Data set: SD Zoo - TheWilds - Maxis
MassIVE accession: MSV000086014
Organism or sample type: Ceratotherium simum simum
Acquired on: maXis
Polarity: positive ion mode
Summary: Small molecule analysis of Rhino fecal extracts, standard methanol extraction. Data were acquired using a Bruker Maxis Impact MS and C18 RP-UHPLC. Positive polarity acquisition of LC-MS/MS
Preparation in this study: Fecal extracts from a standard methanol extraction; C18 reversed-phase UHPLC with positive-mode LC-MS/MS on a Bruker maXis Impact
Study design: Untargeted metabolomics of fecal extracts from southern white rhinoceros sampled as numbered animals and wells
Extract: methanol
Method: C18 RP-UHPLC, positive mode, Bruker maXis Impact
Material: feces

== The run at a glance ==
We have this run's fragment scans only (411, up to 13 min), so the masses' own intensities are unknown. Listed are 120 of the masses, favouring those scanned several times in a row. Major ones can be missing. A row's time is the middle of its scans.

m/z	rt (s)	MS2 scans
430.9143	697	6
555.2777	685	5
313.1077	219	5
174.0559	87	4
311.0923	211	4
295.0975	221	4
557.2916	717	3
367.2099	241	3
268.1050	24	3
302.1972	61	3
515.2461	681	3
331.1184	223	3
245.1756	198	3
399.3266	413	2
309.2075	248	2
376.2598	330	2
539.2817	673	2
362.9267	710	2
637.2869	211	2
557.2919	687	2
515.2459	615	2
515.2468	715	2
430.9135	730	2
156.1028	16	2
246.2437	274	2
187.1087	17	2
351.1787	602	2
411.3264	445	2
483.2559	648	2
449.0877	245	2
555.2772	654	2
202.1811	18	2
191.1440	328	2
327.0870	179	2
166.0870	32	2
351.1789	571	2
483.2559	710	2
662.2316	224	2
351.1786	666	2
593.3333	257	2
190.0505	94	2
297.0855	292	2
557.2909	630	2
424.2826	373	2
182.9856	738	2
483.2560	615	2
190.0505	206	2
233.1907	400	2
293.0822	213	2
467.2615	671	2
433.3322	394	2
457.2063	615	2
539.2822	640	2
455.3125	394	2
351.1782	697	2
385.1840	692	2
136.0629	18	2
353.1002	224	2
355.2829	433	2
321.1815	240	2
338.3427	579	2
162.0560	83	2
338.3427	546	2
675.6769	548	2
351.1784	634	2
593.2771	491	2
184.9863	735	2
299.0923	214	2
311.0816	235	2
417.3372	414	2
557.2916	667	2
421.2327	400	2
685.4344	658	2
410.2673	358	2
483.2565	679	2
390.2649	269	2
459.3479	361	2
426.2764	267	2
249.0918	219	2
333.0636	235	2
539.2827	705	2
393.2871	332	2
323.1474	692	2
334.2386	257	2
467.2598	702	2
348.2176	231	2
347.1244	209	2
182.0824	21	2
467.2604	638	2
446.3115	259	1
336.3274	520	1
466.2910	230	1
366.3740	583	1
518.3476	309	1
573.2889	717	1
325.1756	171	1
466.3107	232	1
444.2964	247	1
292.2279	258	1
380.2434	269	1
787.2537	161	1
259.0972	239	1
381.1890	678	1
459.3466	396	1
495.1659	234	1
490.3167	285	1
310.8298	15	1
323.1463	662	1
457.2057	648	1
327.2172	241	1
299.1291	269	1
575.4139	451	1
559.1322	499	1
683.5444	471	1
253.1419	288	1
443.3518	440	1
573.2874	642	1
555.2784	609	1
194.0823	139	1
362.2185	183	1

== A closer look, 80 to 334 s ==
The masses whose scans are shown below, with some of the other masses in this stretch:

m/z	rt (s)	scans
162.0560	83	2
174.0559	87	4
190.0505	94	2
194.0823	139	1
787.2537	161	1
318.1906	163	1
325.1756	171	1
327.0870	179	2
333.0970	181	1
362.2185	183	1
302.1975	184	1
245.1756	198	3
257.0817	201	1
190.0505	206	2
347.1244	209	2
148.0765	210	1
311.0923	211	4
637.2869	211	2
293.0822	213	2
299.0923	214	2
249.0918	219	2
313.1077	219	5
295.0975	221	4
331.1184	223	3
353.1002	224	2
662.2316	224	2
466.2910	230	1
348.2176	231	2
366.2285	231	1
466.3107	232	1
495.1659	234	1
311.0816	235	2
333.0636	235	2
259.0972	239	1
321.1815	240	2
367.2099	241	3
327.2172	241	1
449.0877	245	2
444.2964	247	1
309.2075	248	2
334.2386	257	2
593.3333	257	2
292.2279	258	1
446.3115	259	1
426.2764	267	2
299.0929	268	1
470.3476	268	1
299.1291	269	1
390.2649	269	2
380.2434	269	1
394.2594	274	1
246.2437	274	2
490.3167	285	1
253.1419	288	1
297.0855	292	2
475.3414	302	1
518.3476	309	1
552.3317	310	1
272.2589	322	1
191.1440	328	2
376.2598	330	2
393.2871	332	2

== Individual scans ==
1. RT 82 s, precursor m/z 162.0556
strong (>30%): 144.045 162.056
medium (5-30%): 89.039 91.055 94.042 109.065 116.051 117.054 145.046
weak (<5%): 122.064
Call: Fragments: 144.045 C9H6NO+, 116.051 C8H6N+, 91.055 C7H7+, 89.039 C7H5+. Likely formula C9H7NO2 ([M+H]+, ion C9H8NO2+). (p = 0.98).
Possible structures for C9H7NO2 [M+H]+ (probability): 0.21 2,4-Quinolinediol, Oc1cc(O)c2ccccc2n1; 0.06 2,8-Quinolinediol, O=c1ccc2cccc(O)c2[nH]1; 0.04 quinoline-2,6-diol, Oc1ccc2nc(O)ccc2c1; 0.04 7-hydroxy-1H-quinolin-2-one, O=c1ccc2ccc(O)cc2[nH]1; 0.65 other

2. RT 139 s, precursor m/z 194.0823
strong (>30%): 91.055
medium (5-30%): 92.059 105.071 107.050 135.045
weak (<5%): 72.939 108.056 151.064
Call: Fragments: 135.045 C8H7O2+, 107.050 C7H7O+, 105.071 C8H9+, 91.055 C7H7+. Ion formula C10H12NO3+; adduct and structure open. (p = 1.00)

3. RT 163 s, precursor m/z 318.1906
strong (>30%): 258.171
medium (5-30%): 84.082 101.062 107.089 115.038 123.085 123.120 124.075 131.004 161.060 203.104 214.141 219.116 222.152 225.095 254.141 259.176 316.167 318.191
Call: Losses from the precursor: C2H4O2 to 258.171. Best ion formula, uncertain: C15H28NO6+. A better scan would help confirm this. (p = 0.77)

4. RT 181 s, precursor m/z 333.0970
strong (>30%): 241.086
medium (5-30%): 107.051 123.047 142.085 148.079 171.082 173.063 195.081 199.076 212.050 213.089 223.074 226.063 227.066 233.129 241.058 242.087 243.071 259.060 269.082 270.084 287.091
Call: Assigned ions: 287.091 C16H15O5+, 269.082 C16H13O4+, 259.060 C14H11O5+, 241.086 C15H13O3+, 195.081 C14H11O+, 107.051 C7H7O+. Likely formula C17H16O7 ([M+H]+, ion C17H17O7+). (p = 0.94)

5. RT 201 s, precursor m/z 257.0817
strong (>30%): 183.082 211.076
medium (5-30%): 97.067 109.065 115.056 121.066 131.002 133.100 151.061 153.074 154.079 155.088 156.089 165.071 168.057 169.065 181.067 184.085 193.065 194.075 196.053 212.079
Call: Fragments: 211.076 C14H11O2+, 183.082 C13H11O+, 165.071 C13H9+, 155.088 C12H11+. Likely formula C15H12O4 ([M+H]+, ion C15H13O4+). (p = 0.83).
Possible structures for C15H12O4 [M+H]+ (probability): 0.17 2-pyrano[4,3-c]chromen-9-ylpropanoic acid, CC(C(=O)O)c1ccc2c(c1)C1=COC=CC1=CO2; 0.04 2-dibenzo-p-dioxin-2-ylpropanoic acid, CC(C(=O)O)c1ccc2c(c1)Oc1ccccc1O2; 0.79 other

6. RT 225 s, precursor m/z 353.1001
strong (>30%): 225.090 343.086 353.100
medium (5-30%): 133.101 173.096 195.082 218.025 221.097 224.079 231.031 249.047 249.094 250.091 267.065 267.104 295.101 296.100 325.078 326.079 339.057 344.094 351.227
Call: Best ion formula, uncertain: C18H18NaO6+. A better scan would help confirm this.

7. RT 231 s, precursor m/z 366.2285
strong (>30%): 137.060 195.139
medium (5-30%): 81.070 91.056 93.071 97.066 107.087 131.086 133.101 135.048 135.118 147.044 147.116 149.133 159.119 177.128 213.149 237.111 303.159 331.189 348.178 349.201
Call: Assigned product ions: 349.201 C20H29O5+, 213.149 C12H21O3+, 195.139 C12H19O2+, 91.056 C7H7+. Ion formula C20H32NO5+; adduct and structure open. (p = 0.98)

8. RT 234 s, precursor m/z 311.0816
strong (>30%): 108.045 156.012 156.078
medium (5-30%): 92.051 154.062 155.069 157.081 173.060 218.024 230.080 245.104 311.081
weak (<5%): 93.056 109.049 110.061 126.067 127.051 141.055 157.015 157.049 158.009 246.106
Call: Fragments: 245.104 C12H13N4O2+, 156.078 C6H10N3O2+, 156.012 C6H6NO2S+, 154.062 C6H8N3O2+, 108.045 C6H6NO+, 92.051 C6H6N+. Ion formula C12H15N4O4S+; adduct and structure open. (p = 1.00)

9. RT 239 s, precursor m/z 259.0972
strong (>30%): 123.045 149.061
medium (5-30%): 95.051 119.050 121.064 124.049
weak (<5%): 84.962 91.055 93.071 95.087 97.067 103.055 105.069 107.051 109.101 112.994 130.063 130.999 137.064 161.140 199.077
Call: Fragment formulas: 149.061 C9H9O2+, 121.064 C8H9O+, 119.050 C8H7O+, 95.051 C6H7O+, 93.071 C7H9+, 91.055 C7H7+. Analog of 4-Methoxy-3-[(4-methoxyphenoxy)methyl]benzaldehyde (COc1ccc(OCc2cc(C=O)ccc2OC)cc1); mass difference -14.0157, -CH2. 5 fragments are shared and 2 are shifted. So [M+H]+ of C15H14O4. The link is tentative.

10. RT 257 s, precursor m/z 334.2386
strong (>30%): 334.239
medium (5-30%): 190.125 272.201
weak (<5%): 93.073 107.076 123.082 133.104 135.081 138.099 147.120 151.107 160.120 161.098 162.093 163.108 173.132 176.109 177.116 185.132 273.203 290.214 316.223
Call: Assigned ions: 272.201 C18H26NO+, 190.125 C12H16NO+, 162.093 C10H12NO+. Best ion formula, uncertain: C20H32NO3+. (p = 0.78)

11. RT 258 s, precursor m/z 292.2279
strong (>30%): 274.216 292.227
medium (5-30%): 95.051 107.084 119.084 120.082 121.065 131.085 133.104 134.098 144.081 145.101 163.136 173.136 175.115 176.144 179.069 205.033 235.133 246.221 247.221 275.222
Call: Peaks explained: 274.216 C18H28NO+, 246.221 C17H28N+. Likely formula C18H29NO2 ([M+H]+, ion C18H30NO2+). (p = 0.80)

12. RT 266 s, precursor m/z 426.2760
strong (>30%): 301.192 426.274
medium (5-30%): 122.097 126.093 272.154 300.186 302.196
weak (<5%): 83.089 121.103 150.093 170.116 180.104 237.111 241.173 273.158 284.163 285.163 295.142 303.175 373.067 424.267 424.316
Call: Fragment formulas: 301.192 C18H25N2O2+, 122.097 C8H12N+. Best ion formula, uncertain: C25H36N3O3+. (p = 0.69)

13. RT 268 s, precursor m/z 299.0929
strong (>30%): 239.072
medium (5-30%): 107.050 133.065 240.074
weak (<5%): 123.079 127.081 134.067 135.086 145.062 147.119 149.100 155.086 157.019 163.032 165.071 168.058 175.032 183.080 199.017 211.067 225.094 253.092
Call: Losses from the precursor: C2H4O2 to 239.072. Assigned product ions: 239.072 C15H11O3+, 133.065 C9H9O+, 107.050 C7H7O+. Likely formula C17H14O5 ([M+H]+, ion C17H15O5+). (p = 0.77)

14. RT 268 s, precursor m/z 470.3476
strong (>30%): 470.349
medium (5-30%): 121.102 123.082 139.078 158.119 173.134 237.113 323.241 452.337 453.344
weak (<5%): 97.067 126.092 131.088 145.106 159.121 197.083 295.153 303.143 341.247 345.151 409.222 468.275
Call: Losses from the precursor: H2O to 452.337. Best ion formula, uncertain: C26H48NO6+. A better scan would help confirm this. (p = 0.74)

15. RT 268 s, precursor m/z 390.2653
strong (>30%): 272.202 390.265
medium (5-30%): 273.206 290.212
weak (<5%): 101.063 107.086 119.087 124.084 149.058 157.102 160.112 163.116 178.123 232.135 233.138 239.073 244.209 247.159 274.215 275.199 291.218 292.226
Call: Assigned product ions: 290.212 C18H28NO2+, 272.202 C18H26NO+. Likely formula C23H35NO4 ([M+H]+, ion C23H36NO4+). (p = 0.79)

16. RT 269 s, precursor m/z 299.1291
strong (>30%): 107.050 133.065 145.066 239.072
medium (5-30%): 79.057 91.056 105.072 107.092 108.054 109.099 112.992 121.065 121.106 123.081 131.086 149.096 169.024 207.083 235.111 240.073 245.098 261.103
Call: Assigned ions: 239.072 C15H11O3+, 133.065 C9H9O+, 107.050 C7H7O+. [M+H]+ of C18H18O4, probably Enterolactone, O=C1OCC(Cc2cccc(O)c2)C1Cc1cccc(O)c1. (p = 0.85). Likely class: Furanoid lignans.
Possible structures for C18H18O4 [M+H]+ (probability): 0.85 Enterolactone, O=C1OCC(Cc2cccc(O)c2)C1Cc1cccc(O)c1; 0.15 other

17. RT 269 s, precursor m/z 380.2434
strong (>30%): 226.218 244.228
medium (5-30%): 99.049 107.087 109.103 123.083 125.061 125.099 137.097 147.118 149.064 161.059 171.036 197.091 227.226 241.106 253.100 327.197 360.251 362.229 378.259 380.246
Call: Peaks explained: 327.197 C21H27O3+, 244.228 C14H30NO2+, 226.218 C14H28NO+, 137.097 C9H13O+, 125.061 C7H9O2+, 107.087 C8H11+. Best ion formula, uncertain: C21H34NO5+. (p = 0.79)

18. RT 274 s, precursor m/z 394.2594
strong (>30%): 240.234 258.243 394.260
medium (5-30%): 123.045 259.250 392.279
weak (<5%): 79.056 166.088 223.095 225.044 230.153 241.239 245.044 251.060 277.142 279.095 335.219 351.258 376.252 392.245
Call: Ranked ion formulas (unconfirmed): C22H36NO5+ 0.84. Top candidate: [M+H]+ of C22H35NO5. Under C22H36NO5+: assigned product ions: 258.243 C15H32NO2+, 240.234 C15H30NO+. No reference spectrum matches.

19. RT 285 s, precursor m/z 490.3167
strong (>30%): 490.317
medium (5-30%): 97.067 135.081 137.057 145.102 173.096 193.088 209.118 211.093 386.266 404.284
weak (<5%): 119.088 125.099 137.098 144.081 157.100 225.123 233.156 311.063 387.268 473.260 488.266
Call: Best ion formula, uncertain: C28H44NO6+. A better scan would help confirm this. (p = 0.79)

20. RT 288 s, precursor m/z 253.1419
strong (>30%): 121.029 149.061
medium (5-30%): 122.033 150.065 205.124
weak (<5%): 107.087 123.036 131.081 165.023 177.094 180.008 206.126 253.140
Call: Ion formula C12H22NaO4+; adduct and structure open. This ion alone may not settle the call.

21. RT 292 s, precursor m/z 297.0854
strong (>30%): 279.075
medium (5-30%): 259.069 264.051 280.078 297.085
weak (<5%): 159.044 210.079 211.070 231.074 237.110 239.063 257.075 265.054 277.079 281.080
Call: Assigned product ions: 279.075 C14H10F3N2O+, 277.079 C14H11F2N2O2+, 239.063 C11H9F2N2O2+. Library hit: Flunixin; C14H11F3N2O2; [M+H]+; Cc1c(Nc2ncccc2C(=O)O)cccc1C(F)(F)F.

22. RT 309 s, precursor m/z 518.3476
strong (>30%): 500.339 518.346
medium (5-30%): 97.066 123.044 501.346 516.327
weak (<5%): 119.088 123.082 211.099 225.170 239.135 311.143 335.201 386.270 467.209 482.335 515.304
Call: Losses from the precursor: H2O to 500.339. Best ion formula, uncertain: C30H48NO6+. A better scan would help confirm this. (p = 0.73)

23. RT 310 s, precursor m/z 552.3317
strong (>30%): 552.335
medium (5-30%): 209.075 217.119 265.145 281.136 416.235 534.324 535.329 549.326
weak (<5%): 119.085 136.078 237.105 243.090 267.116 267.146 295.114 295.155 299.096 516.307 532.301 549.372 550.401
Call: Losses from the precursor: H2O to 534.324. Best ion formula, uncertain: C33H46NO6+. A better scan would help confirm this. (p = 0.79)

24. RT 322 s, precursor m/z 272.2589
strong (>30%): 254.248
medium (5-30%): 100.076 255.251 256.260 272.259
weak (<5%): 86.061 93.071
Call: Losses from the precursor: H2O to 254.248. Assigned product ions: 254.248 C16H32NO+, 100.076 C5H10NO+, 93.071 C7H9+, 86.061 C4H8NO+. Likely formula C16H33NO2 ([M+H]+, ion C16H34NO2+). (p = 0.81).
Possible structures for C16H33NO2 [M+H]+ (probability): 0.11 CCCCCCCCCCCCN1CCOC(O)C1 (in silico); 0.89 other

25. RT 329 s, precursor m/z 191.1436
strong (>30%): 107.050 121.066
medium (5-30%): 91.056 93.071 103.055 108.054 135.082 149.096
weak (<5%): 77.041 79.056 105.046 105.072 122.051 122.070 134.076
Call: Fragment formulas: 135.082 C9H11O+, 121.066 C8H9O+, 107.050 C7H7O+, 103.055 C8H7+. Ion formula C13H19O+; adduct and structure open. (p = 1.00)

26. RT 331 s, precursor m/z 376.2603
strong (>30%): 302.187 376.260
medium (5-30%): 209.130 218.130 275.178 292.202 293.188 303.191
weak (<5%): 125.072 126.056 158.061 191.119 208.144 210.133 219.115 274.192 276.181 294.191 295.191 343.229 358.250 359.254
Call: Assigned ions: 302.187 C17H24N3O2+, 292.202 C16H26N3O2+, 209.130 C11H17N2O2+. [M+H]+ of C21H33N3O3, probably CC(C)(C)C(=O)Nc1cc(NC(=O)C(C)(C)C)cc(NC(=O)C(C)(C)C)c1. (p = 0.71).
Possible structures for C21H33N3O3 [M+H]+ (probability): 0.71 CC(C)(C)C(=O)Nc1cc(NC(=O)C(C)(C)C)cc(NC(=O)C(C)(C)C)c1; 0.29 other

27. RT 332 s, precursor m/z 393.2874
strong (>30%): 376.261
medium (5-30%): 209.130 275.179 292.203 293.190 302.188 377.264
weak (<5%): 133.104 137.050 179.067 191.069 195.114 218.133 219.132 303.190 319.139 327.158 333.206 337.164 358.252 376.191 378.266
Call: Elutes with scan 26, and the two masses fit one molecule, C21H33N3O3, as [M+H]+ there and [M+NH4]+ here. Losses from the precursor: NH3 to 376.261. [M+NH4]+ of C21H33N3O3; best candidate, uncertain: CC(C)(C)C(=O)Nc1cc(NC(=O)C(C)(C)C)cc(NC(=O)C(C)(C)C)c1. (p = 0.67). Likely class: Benzene and substituted derivatives.
Possible structures for C21H33N3O3 [M+NH4]+ (probability): 0.67 CC(C)(C)C(=O)Nc1cc(NC(=O)C(C)(C)C)cc(NC(=O)C(C)(C)C)c1; 0.05 N-[3,5-bis(2-methylbutanoylamino)phenyl]-2-methylbutanamide, CCC(C)C(=O)Nc1cc(NC(=O)C(C)CC)cc(NC(=O)C(C)CC)c1; 0.28 other

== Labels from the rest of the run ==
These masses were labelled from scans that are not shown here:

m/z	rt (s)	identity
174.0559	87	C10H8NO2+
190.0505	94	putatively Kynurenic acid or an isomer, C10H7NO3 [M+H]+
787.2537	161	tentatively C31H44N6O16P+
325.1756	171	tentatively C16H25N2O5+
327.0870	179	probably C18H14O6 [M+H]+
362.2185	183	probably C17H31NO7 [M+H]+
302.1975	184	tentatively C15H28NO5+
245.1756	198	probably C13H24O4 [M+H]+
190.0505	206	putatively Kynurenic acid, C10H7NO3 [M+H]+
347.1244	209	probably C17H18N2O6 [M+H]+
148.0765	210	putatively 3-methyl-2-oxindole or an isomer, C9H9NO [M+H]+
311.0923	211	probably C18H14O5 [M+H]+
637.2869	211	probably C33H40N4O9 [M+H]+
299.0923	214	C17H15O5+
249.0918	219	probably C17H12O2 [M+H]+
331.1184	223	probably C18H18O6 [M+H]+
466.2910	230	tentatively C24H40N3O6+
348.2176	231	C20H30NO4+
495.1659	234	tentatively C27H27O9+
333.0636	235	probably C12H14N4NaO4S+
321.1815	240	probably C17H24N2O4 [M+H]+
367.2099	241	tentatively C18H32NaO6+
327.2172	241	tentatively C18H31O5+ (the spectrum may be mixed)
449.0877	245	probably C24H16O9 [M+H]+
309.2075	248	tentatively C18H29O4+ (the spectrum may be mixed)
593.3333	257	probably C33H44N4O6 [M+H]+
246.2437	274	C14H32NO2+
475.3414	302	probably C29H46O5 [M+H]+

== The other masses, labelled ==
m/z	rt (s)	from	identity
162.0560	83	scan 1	probably C9H7NO2 [M+H]+
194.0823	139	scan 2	C10H12NO3+
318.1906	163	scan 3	tentatively C15H28NO6+
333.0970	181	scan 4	probably C17H16O7 [M+H]+
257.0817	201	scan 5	probably C15H12O4 [M+H]+
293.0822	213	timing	probably [M+H-H2O]+ of the molecule that gives 311.0923 (C18H14O5)
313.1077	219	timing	probably [M+H-H2O]+ of the molecule that gives 331.1184 (C18H18O6)
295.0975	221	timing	probably [M+H-2H2O]+ of the molecule that gives 331.1184 (C18H18O6)
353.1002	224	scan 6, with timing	probably [M+Na]+ of the molecule that gives 331.1184 (C18H18O6)
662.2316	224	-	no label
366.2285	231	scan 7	C20H32NO5+
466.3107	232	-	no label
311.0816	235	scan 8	C12H15N4O4S+
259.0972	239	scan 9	probably C15H14O4 [M+H]+
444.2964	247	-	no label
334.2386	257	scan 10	tentatively C20H32NO3+
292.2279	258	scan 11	probably C18H29NO2 [M+H]+
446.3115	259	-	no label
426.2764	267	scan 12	tentatively C25H36N3O3+
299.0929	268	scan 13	probably C17H14O5 [M+H]+
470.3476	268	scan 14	tentatively C26H48NO6+
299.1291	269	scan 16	likely Enterolactone, C18H18O4 [M+H]+
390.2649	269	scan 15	probably C23H35NO4 [M+H]+
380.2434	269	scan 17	tentatively C21H34NO5+
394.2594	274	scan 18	no label
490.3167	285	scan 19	tentatively C28H44NO6+
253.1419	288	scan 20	probably C12H22NaO4+
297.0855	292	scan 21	putatively Flunixin, C14H11F3N2O2 [M+H]+
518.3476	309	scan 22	tentatively C30H48NO6+
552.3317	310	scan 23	tentatively C33H46NO6+
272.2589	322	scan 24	probably C16H33NO2 [M+H]+
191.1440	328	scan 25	C13H19O+
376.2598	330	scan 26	likely CC(C)(C)C(=O)Nc1cc(NC(=O)C(C)(C)C)cc(NC(=O)C(C)(C)C)c1, C21H33N3O3 [M+H]+, usually a lab contaminant
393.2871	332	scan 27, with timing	probably [M+NH4]+ of the molecule that gives 376.2598 (C21H33N3O3), usually a lab contaminant

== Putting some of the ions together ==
- At 211 s, 2 masses probably come from one molecule, C18H14O5: 311.0923 [M+H]+ and 293.0822 [M+H-H2O]+.
- At 223 s, 4 masses probably come from one molecule, C18H18O6: 331.1184 [M+H]+, 353.1002 [M+Na]+, 313.1077 [M+H-H2O]+ and 295.0975 [M+H-2H2O]+.
- At 330 s, 2 masses probably come from one molecule, likely CC(C)(C)C(=O)Nc1cc(NC(=O)C(C)(C)C)cc(NC(=O)C(C)(C)C)c1 (C21H33N3O3), usually a lab contaminant: 376.2598 [M+H]+ and 393.2871 [M+NH4]+.